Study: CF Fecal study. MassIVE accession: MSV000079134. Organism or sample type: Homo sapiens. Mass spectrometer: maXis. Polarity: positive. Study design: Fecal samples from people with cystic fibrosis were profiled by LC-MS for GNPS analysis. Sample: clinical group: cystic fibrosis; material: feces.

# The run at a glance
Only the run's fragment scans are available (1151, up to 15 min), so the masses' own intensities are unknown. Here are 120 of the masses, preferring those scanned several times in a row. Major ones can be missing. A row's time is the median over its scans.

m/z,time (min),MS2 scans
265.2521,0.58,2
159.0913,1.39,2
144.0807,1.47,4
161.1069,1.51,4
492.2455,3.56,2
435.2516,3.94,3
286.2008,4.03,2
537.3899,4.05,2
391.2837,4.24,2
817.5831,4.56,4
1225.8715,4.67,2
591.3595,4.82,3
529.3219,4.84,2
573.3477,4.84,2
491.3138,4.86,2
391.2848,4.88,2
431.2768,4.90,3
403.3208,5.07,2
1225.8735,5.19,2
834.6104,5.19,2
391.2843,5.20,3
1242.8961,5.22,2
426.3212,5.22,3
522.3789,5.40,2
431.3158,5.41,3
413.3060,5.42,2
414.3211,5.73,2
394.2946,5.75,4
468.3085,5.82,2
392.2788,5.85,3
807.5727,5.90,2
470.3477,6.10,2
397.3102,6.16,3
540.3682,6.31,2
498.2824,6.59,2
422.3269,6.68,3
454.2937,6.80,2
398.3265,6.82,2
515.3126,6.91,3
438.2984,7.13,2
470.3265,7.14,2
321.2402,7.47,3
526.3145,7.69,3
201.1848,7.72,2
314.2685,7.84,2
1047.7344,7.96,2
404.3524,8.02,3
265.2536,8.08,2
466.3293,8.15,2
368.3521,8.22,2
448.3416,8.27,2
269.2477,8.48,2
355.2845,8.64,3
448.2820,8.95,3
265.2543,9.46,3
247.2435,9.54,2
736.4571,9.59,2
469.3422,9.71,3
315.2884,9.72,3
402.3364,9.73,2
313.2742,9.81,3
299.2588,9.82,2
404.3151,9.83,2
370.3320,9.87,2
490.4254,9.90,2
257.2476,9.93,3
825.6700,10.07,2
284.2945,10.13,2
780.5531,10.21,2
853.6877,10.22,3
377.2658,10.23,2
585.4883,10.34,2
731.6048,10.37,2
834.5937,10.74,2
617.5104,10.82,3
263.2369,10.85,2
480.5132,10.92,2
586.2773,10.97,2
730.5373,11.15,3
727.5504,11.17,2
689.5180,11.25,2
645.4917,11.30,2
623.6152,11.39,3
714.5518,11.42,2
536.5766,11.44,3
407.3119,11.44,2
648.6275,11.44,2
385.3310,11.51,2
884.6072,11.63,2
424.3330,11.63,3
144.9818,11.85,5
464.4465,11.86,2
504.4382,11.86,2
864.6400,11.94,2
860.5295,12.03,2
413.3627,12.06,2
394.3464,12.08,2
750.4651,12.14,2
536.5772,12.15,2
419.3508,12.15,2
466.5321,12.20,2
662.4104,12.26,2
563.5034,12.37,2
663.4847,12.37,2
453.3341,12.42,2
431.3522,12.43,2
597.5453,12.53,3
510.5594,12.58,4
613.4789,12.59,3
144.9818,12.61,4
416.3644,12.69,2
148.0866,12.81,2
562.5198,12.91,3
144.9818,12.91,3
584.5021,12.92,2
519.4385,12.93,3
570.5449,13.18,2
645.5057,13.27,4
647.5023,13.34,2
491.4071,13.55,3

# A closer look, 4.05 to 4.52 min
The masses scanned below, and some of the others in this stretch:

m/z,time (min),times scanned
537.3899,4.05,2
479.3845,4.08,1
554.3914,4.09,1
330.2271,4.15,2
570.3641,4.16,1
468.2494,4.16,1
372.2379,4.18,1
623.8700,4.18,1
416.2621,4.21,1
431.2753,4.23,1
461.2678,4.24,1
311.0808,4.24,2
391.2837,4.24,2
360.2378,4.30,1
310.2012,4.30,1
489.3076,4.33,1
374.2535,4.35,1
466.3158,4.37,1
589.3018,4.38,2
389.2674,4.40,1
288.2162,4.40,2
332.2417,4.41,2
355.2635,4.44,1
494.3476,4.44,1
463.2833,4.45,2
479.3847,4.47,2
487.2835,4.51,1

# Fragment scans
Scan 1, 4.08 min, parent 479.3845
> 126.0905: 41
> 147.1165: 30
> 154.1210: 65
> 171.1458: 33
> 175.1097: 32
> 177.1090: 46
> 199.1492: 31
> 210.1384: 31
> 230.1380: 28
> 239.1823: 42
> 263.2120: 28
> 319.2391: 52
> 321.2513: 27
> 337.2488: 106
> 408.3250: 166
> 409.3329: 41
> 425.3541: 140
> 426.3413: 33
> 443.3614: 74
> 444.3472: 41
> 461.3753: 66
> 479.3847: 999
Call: [M+H]+ of C28H50N2O4; a weak lead is Putrescine-CA, CC(CCC(=O)NCCCCN)C1CCC2C3C(O)CC4CC(O)CCC4(C)C3CC(O)C12C or something close to it. Likely class: Steroids and steroid derivatives.
Chance of each structure:
- Putrescine-CA, CC(CCC(=O)NCCCCN)C1CCC2C3C(O)CC4CC(O)CCC4(C)C3CC(O)C12C as [M+H]+ 0.15
- CC(CCC(=O)NCC1CC1)C1CCC2C3C(O)CC4CC(O)CCC4(C)C3CC(O)C12C as [M+NH4]+ 0.13
- CC(CCC(=O)NCCN(C)C)C1CCC2C3C(O)CC4CC(O)CCC4(C)C3CC(O)C12C as [M+H]+ 0.10
- CC(CCC(=O)NCCCCN)C1CCC2C3C(O)C(O)C4CC(O)CCC4(C)C3CCC12C as [M+H]+ (in silico) 0.03
- none of these 0.59
Peak formulas, by exact mass:
- 479.3847 = precursor
- 461.3753 = C28H49N2O3+ (H2O lost)
- 444.3472 = C28H46NO3+ (H2O + NH3 lost)
- 443.3614 = C28H47N2O2+ (2 H2O lost)
- 425.3541 = C28H45N2O+ (3 H2O lost)
- 409.3329 = C28H43NO+•
- 408.3250 = C28H42NO+
- 337.2488 = C19H33N2O3+
- 321.2513 = C19H33N2O2+
- 319.2391 = C19H31N2O2+
- 263.2120 = C16H27N2O+
- 230.1380 = C11H20NO4+
- 147.1165 = C11H15+
- 126.0905 = C7H12NO+

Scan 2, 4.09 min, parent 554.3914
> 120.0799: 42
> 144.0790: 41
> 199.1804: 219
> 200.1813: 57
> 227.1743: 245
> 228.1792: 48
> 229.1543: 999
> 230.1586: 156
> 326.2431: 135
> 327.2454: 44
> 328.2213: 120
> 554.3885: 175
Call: Ion C28H52N5O6+, likely [M+H]+ of C28H51N5O6; structure open. Likely class: Polypeptides.
Peak formulas, by exact mass:
- 554.3885 = precursor
- 328.2213 = C16H30N3O4+
- 326.2431 = C17H32N3O3+
- 229.1543 = C11H21N2O3+
- 227.1743 = C12H23N2O2+
- 199.1804 = C11H23N2O+
- 120.0799 = C8H10N+

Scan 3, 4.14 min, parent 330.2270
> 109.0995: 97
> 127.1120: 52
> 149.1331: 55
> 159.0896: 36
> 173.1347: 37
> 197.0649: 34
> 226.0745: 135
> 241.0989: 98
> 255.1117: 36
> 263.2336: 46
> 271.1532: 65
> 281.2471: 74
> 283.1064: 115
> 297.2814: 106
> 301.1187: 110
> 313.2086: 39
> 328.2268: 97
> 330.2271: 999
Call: Ion formula probably C17H32NO5+. A better scan would help confirm this.

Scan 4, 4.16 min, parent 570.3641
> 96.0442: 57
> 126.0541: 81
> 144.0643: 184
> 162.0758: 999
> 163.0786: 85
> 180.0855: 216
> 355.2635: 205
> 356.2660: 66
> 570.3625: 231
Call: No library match. Formula: undetermined.

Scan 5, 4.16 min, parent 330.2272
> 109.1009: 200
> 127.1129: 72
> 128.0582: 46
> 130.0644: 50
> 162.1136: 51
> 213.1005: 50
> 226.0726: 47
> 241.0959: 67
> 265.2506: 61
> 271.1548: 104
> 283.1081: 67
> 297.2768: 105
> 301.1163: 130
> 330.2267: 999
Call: Ion formula probably C17H32NO5+. A better scan would help confirm this.

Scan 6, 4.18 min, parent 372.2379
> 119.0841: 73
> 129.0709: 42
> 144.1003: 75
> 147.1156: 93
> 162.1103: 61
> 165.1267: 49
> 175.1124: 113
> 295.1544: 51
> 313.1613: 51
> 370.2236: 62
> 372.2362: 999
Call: Ion formula probably C19H34NO6+.

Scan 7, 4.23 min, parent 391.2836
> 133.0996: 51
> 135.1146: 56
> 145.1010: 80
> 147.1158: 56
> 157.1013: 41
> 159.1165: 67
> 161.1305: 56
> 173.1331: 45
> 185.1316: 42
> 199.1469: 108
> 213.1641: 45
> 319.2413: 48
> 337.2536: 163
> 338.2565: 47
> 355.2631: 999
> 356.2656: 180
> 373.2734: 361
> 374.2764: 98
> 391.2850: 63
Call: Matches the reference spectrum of cholic acid. Formula C24H40O5, ion [M+H-H2O]+, structure C1CC(C(C)CCC(=O)O)C2(C)C(O)CC3C(C(O)CC4CC(O)CCC43C)C12. Alternative with the same formula: Muricholic acid (CC(CCC(=O)O)C1CCC2C3C(O)C(O)C4CC(O)CCC4(C)C3CCC12C). Compound class: Lipids and lipid-like molecules / Steroids and steroid derivatives.
Peak formulas, by exact mass:
- 391.2850 = precursor
- 373.2734 = C24H37O3+ (H2O lost)
- 355.2631 = C24H35O2+ (2 H2O lost)
- 337.2536 = C24H33O+ (3 H2O lost)
- 319.2413 = C24H31+
- 213.1641 = C16H21+
- 199.1469 = C15H19+
- 185.1316 = C14H17+
- 173.1331 = C13H17+
- 159.1165 = C12H15+
- 157.1013 = C12H13+
- 147.1158 = C11H15+
- 145.1010 = C11H13+

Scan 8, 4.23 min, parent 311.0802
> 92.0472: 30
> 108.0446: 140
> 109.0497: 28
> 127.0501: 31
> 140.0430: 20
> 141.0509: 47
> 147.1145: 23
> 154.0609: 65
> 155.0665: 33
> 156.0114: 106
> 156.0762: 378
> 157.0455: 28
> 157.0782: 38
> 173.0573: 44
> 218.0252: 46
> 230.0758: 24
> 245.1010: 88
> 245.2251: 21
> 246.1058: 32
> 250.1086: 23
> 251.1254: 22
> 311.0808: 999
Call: Likely Sulfadimethoxine, COc1cc(NS(=O)(=O)c2ccc(N)cc2)nc(OC)n1 (C12H14N4O4S, [M+H]+). Likely class: Benzene and substituted derivatives.
Chance of each structure for C12H14N4O4S [M+H]+:
- Sulfadimethoxine, COc1cc(NS(=O)(=O)c2ccc(N)cc2)nc(OC)n1 0.76
- sulphamoprine, COc1cc(OC)nc(NS(=O)(=O)c2ccc(N)cc2)n1 0.09
- Sulfadoxine, COc1ncnc(NS(=O)(=O)c2ccc(N)cc2)c1OC 0.05
- none of these 0.10
Peak formulas, by exact mass:
- 311.0808 = precursor
- 218.0252 = C9H6N4OS+•
- 173.0573 = C9H7N3O+•
- 156.0762 = C6H10N3O2+ (piece *Nc1cc(OC)nc(OC)n1)
- 156.0114 = C6H6NO2S+ (piece *S(=O)(=O)c1ccc(N)cc1)
- 154.0609 = C6H8N3O2+ (piece *Nc1cc(OC)nc(OC)n1)
- 127.0501 = C5H7N2O2+
- 108.0446 = C6H6NO+

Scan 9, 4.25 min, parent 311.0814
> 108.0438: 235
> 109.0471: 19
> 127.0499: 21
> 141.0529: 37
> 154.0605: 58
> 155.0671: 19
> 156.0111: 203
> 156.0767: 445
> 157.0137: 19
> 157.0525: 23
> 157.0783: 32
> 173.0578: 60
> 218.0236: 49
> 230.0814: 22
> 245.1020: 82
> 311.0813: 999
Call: Likely Sulfadimethoxine, COc1cc(NS(=O)(=O)c2ccc(N)cc2)nc(OC)n1 (C12H14N4O4S, [M+H]+). Likely class: Benzene and substituted derivatives.
Chance of each structure for C12H14N4O4S [M+H]+:
- Sulfadimethoxine, COc1cc(NS(=O)(=O)c2ccc(N)cc2)nc(OC)n1 0.78
- sulphamoprine, COc1cc(OC)nc(NS(=O)(=O)c2ccc(N)cc2)n1 0.09
- Sulfadoxine, COc1ncnc(NS(=O)(=O)c2ccc(N)cc2)c1OC 0.05
- none of these 0.08
Peak formulas, by exact mass:
- 311.0813 = precursor
- 245.1020 = C12H13N4O2+ (H2O2S lost)
- 218.0236 = C6H8N3O4S+ (piece *S(=O)(=O)Nc1cc(OC)nc(OC)n1)
- 173.0578 = C9H7N3O+•
- 156.0767 = C6H10N3O2+ (piece *Nc1cc(OC)nc(OC)n1)
- 156.0111 = C6H6NO2S+ (piece *S(=O)(=O)c1ccc(N)cc1)
- 154.0605 = C6H8N3O2+ (piece *Nc1cc(OC)nc(OC)n1)
- 127.0499 = C5H7N2O2+
- 108.0438 = C6H6NO+

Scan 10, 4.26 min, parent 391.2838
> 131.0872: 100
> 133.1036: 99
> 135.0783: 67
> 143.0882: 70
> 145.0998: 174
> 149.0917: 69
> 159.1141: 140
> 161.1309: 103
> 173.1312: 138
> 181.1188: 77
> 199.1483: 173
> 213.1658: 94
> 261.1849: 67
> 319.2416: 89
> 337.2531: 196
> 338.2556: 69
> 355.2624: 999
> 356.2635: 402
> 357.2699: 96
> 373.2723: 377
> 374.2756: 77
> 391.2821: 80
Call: Ion formula C24H39O4+; adduct and structure open. Likely class: Steroids and steroid derivatives. A better scan would help confirm this.
Peak formulas, by exact mass:
- 391.2821 = precursor
- 373.2723 = C24H37O3+ (H2O lost)
- 355.2624 = C24H35O2+ (2 H2O lost)
- 337.2531 = C24H33O+ (3 H2O lost)
- 319.2416 = C24H31+
- 261.1849 = C17H25O2+
- 199.1483 = C15H19+
- 173.1312 = C13H17+

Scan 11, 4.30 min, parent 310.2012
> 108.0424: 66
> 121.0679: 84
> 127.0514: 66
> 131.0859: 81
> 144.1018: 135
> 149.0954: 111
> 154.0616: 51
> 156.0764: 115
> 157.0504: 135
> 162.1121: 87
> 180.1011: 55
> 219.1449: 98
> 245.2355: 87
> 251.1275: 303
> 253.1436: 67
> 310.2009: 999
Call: Ion formula probably C17H28NO4+.
Peak formulas, by exact mass:
- 310.2009 = precursor
- 253.1436 = C14H21O4+ (C3H7N lost)
- 251.1275 = C14H19O4+ (C3H9N lost)
- 180.1011 = C10H14NO2+
- 162.1121 = C7H16NO3+
- 154.0616 = C8H10O3+•
- 149.0954 = C10H13O+
- 144.1018 = C7H14NO2+
- 131.0859 = C10H11+

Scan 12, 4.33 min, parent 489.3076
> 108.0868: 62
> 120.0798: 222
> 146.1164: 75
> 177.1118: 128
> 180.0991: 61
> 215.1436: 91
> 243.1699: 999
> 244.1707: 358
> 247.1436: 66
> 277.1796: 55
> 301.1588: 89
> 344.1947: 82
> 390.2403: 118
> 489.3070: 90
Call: Ion C26H41N4O5+, likely [M+H]+ of C26H40N4O5; structure open. Likely class: Polypeptides.
Chance of each structure for C26H40N4O5 [M+H]+:
- COC(=O)C(CC(C)C)NC(=O)C1CCCN1C(=O)C(Cc1ccccc1)NC(=O)C(N)C(C)C (in silico) 0.17
- none of these 0.83
Peak formulas, by exact mass:
- 489.3070 = precursor
- 344.1947 = C19H26N3O3+
- 277.1796 = C17H25O3+
- 247.1436 = C14H19N2O2+
- 243.1699 = C12H23N2O3+
- 215.1436 = C15H19O+
- 146.1164 = C7H16NO2+
- 120.0798 = C8H10N+

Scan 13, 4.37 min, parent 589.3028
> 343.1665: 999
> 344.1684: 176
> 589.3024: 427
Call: Tentatively C=CC1=C(C)C(CC2=NC(=Cc3[nH]c(CC4NC(=O)C(C)=C4CC)c(C)c3CCC(=O)O)C(CCC(=O)O)=C2C)NC1=O (C33H40N4O6, [M+H]+). Likely class: Tetrapyrroles and derivatives.
Chance of each structure for C33H40N4O6 [M+H]+:
- C=CC1=C(C)C(CC2=NC(=Cc3[nH]c(CC4NC(=O)C(C)=C4CC)c(C)c3CCC(=O)O)C(CCC(=O)O)=C2C)NC1=O 0.59
- none of these 0.41

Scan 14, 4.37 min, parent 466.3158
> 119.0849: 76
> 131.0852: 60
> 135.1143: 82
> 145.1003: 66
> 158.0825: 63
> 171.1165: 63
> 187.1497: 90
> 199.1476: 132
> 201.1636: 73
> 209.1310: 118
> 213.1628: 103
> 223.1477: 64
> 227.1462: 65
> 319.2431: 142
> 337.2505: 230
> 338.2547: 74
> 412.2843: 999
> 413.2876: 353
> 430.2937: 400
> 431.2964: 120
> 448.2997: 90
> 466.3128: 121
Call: Formula C26H43NO6, ion [M+H]+. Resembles glycocholic acid (C1CC(O)CC2CC(O)C3C(CC(O)C4(C)C(C(C)CCC(=O)NCC(=O)O)CCC34)C12C) but not peak for peak; possibly an isomer. Could also be glycohyocholic acid (CC(CCC(=O)NCC(=O)O)C1CCC2C3C(O)C(O)C4CC(O)CCC4(C)C3CCC12C). Class: Lipids and lipid-like molecules / Steroids and steroid derivatives.
Peak formulas, by exact mass:
- 466.3128 = precursor
- 430.2937 = C26H40NO4+ (2 H2O lost)
- 412.2843 = C26H38NO3+ (3 H2O lost)
- 337.2505 = C24H33O+
- 319.2431 = C24H31+
- 223.1477 = C17H19+
- 213.1628 = C16H21+
- 209.1310 = C16H17+
- 201.1636 = C15H21+
- 199.1476 = C15H19+
- 171.1165 = C13H15+

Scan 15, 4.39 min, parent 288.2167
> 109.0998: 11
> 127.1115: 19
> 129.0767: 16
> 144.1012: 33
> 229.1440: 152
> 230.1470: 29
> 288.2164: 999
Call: Ion formula C15H30NO4+; adduct and structure open.
Peak formulas, by exact mass:
- 288.2164 = precursor
- 229.1440 = C12H21O4+ (C3H9N lost)
- 144.1012 = C7H14NO2+
- 127.1115 = C8H15O+

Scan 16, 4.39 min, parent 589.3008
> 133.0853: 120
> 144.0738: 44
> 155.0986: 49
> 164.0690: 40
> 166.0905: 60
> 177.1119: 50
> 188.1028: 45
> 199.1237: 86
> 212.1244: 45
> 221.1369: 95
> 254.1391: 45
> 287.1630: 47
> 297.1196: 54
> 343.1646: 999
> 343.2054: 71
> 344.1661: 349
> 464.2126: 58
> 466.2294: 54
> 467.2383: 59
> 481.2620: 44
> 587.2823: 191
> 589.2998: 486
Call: Tentatively C=CC1=C(C)C(CC2=NC(=Cc3[nH]c(CC4NC(=O)C(C)=C4CC)c(C)c3CCC(=O)O)C(CCC(=O)O)=C2C)NC1=O (C33H40N4O6, [M+H]+). Likely class: Tetrapyrroles and derivatives.
Chance of each structure for C33H40N4O6 [M+H]+:
- C=CC1=C(C)C(CC2=NC(=Cc3[nH]c(CC4NC(=O)C(C)=C4CC)c(C)c3CCC(=O)O)C(CCC(=O)O)=C2C)NC1=O 0.53
- none of these 0.47
Peak formulas, by exact mass:
- 589.2998 = precursor
- 343.2054 = C25H27O+
- 343.1646 = C19H23N2O4+
- 297.1196 = C12H17N4O5+
- 287.1630 = C18H23O3+
- 254.1391 = C13H20NO4+
- 212.1244 = C6H18N3O5+
- 199.1237 = C13H15N2+
- 188.1028 = C7H14N3O3+

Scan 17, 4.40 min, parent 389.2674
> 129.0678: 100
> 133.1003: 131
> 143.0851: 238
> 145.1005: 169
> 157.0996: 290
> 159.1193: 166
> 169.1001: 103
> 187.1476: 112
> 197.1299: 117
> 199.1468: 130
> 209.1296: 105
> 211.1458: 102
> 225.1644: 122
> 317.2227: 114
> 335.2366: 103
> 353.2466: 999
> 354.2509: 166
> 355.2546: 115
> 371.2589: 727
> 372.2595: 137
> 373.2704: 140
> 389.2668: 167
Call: Ion formula C24H37O4+; adduct and structure open. Likely class: Steroids and steroid derivatives.
Peak formulas, by exact mass:
- 389.2668 = precursor
- 371.2589 = C24H35O3+ (H2O lost)
- 353.2466 = C24H33O2+ (2 H2O lost)
- 335.2366 = C24H31O+ (3 H2O lost)
- 225.1644 = C17H21+
- 199.1468 = C15H19+
- 187.1476 = C14H19+
- 169.1001 = C13H13+
- 145.1005 = C11H13+
- 143.0851 = C11H11+
- 133.1003 = C10H13+

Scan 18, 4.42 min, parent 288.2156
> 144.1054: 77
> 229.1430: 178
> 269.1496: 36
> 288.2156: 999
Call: Ion formula C15H30NO4+; adduct and structure open. A better scan would help confirm this.
Peak formulas, by exact mass:
- 288.2156 = precursor
- 229.1430 = C12H21O4+ (C3H9N lost)

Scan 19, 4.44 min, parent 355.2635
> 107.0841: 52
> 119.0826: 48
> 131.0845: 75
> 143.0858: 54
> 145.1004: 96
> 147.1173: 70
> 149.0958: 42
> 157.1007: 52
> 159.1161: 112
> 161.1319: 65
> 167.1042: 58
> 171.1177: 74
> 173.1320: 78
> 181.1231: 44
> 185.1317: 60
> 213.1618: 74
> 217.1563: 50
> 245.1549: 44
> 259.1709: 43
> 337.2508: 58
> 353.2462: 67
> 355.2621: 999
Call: Ion formula C24H35O2+; adduct and structure open.
Peak formulas, by exact mass:
- 355.2621 = precursor
- 337.2508 = C24H33O+ (H2O lost)
- 185.1317 = C14H17+
- 173.1320 = C13H17+
- 161.1319 = C12H17+
- 159.1161 = C12H15+
- 157.1007 = C12H13+
- 149.0958 = C10H13O+
- 147.1173 = C11H15+
- 145.1004 = C11H13+
- 143.0858 = C11H11+
- 131.0845 = C10H11+

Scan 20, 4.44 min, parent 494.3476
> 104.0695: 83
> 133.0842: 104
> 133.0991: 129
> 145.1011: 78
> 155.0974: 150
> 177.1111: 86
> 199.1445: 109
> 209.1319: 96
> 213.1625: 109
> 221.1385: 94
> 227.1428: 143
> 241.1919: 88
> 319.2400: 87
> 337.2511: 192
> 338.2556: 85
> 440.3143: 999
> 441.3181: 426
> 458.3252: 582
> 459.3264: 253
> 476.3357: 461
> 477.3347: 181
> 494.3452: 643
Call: Ion C28H48NO6+, likely [M+H]+ of C28H47NO6; structure open. Likely class: Steroids and steroid derivatives.
Peak formulas, by exact mass:
- 494.3452 = precursor
- 476.3357 = C28H46NO5+ (H2O lost)
- 458.3252 = C28H44NO4+ (2 H2O lost)
- 440.3143 = C28H42NO3+ (3 H2O lost)
- 227.1428 = C16H19O+
- 213.1625 = C16H21+
- 209.1319 = C16H17+
- 145.1011 = C11H13+
- 104.0695 = C4H10NO2+

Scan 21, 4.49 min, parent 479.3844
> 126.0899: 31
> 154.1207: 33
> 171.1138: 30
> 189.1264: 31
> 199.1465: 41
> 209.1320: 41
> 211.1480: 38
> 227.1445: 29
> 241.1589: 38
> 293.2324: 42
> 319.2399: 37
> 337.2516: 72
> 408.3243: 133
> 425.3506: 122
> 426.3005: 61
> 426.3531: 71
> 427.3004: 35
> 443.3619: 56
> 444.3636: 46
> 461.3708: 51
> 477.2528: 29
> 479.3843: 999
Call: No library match. Candidate ion formulas, none certain: C28H51N2O4+ 0.86. Top candidate: [M+H]+ of C28H50N2O4. Under C28H51N2O4+: assigned product ions: 461.3708 C28H49N2O3+, 443.3619 C28H47N2O2+, 425.3506 C28H45N2O+, 408.3243 C28H42NO+, 241.1589 C17H21O+, 211.1480 C16H19+, 209.1320 C16H17+, 189.1264 C13H17O+. Mass differences fit 2 H2O to 443.3619, 3 H2O to 425.3506.

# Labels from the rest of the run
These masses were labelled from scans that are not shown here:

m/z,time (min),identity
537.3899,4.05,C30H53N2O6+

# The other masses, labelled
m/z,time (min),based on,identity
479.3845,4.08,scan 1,"tentatively Putrescine-CA or an isomer, C28H50N2O4 [M+H]+"
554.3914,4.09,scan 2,probably C28H51N5O6 [M+H]+
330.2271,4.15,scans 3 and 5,tentatively C17H32NO5+
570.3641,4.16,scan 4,unassigned
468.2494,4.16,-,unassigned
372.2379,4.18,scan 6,tentatively C19H34NO6+
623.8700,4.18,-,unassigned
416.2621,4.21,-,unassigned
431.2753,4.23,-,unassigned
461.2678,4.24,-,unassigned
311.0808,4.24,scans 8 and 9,"likely Sulfadimethoxine, C12H14N4O4S [M+H]+, often an added standard"
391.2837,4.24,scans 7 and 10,"putatively cholic acid or an isomer, C24H40O5 [M+H-H2O]+"
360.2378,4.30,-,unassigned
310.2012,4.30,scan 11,tentatively C17H28NO4+
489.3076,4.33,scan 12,probably C26H40N4O5 [M+H]+
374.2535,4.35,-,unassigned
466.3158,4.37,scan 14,"tentatively glycocholic acid or an isomer, C26H43NO6 [M+H]+"
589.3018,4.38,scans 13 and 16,"tentatively C=CC1=C(C)C(CC2=NC(=Cc3[nH]c(CC4NC(=O)C(C)=C4CC)c(C)c3CCC(=O)O)C(CCC(=O)O)=C2C)NC1=O, C33H40N4O6 [M+H]+"
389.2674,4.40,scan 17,C24H37O4+
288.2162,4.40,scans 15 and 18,C15H30NO4+
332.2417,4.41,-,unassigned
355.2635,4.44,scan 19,C24H35O2+
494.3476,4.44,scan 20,probably C28H47NO6 [M+H]+
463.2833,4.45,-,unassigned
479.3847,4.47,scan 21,unassigned
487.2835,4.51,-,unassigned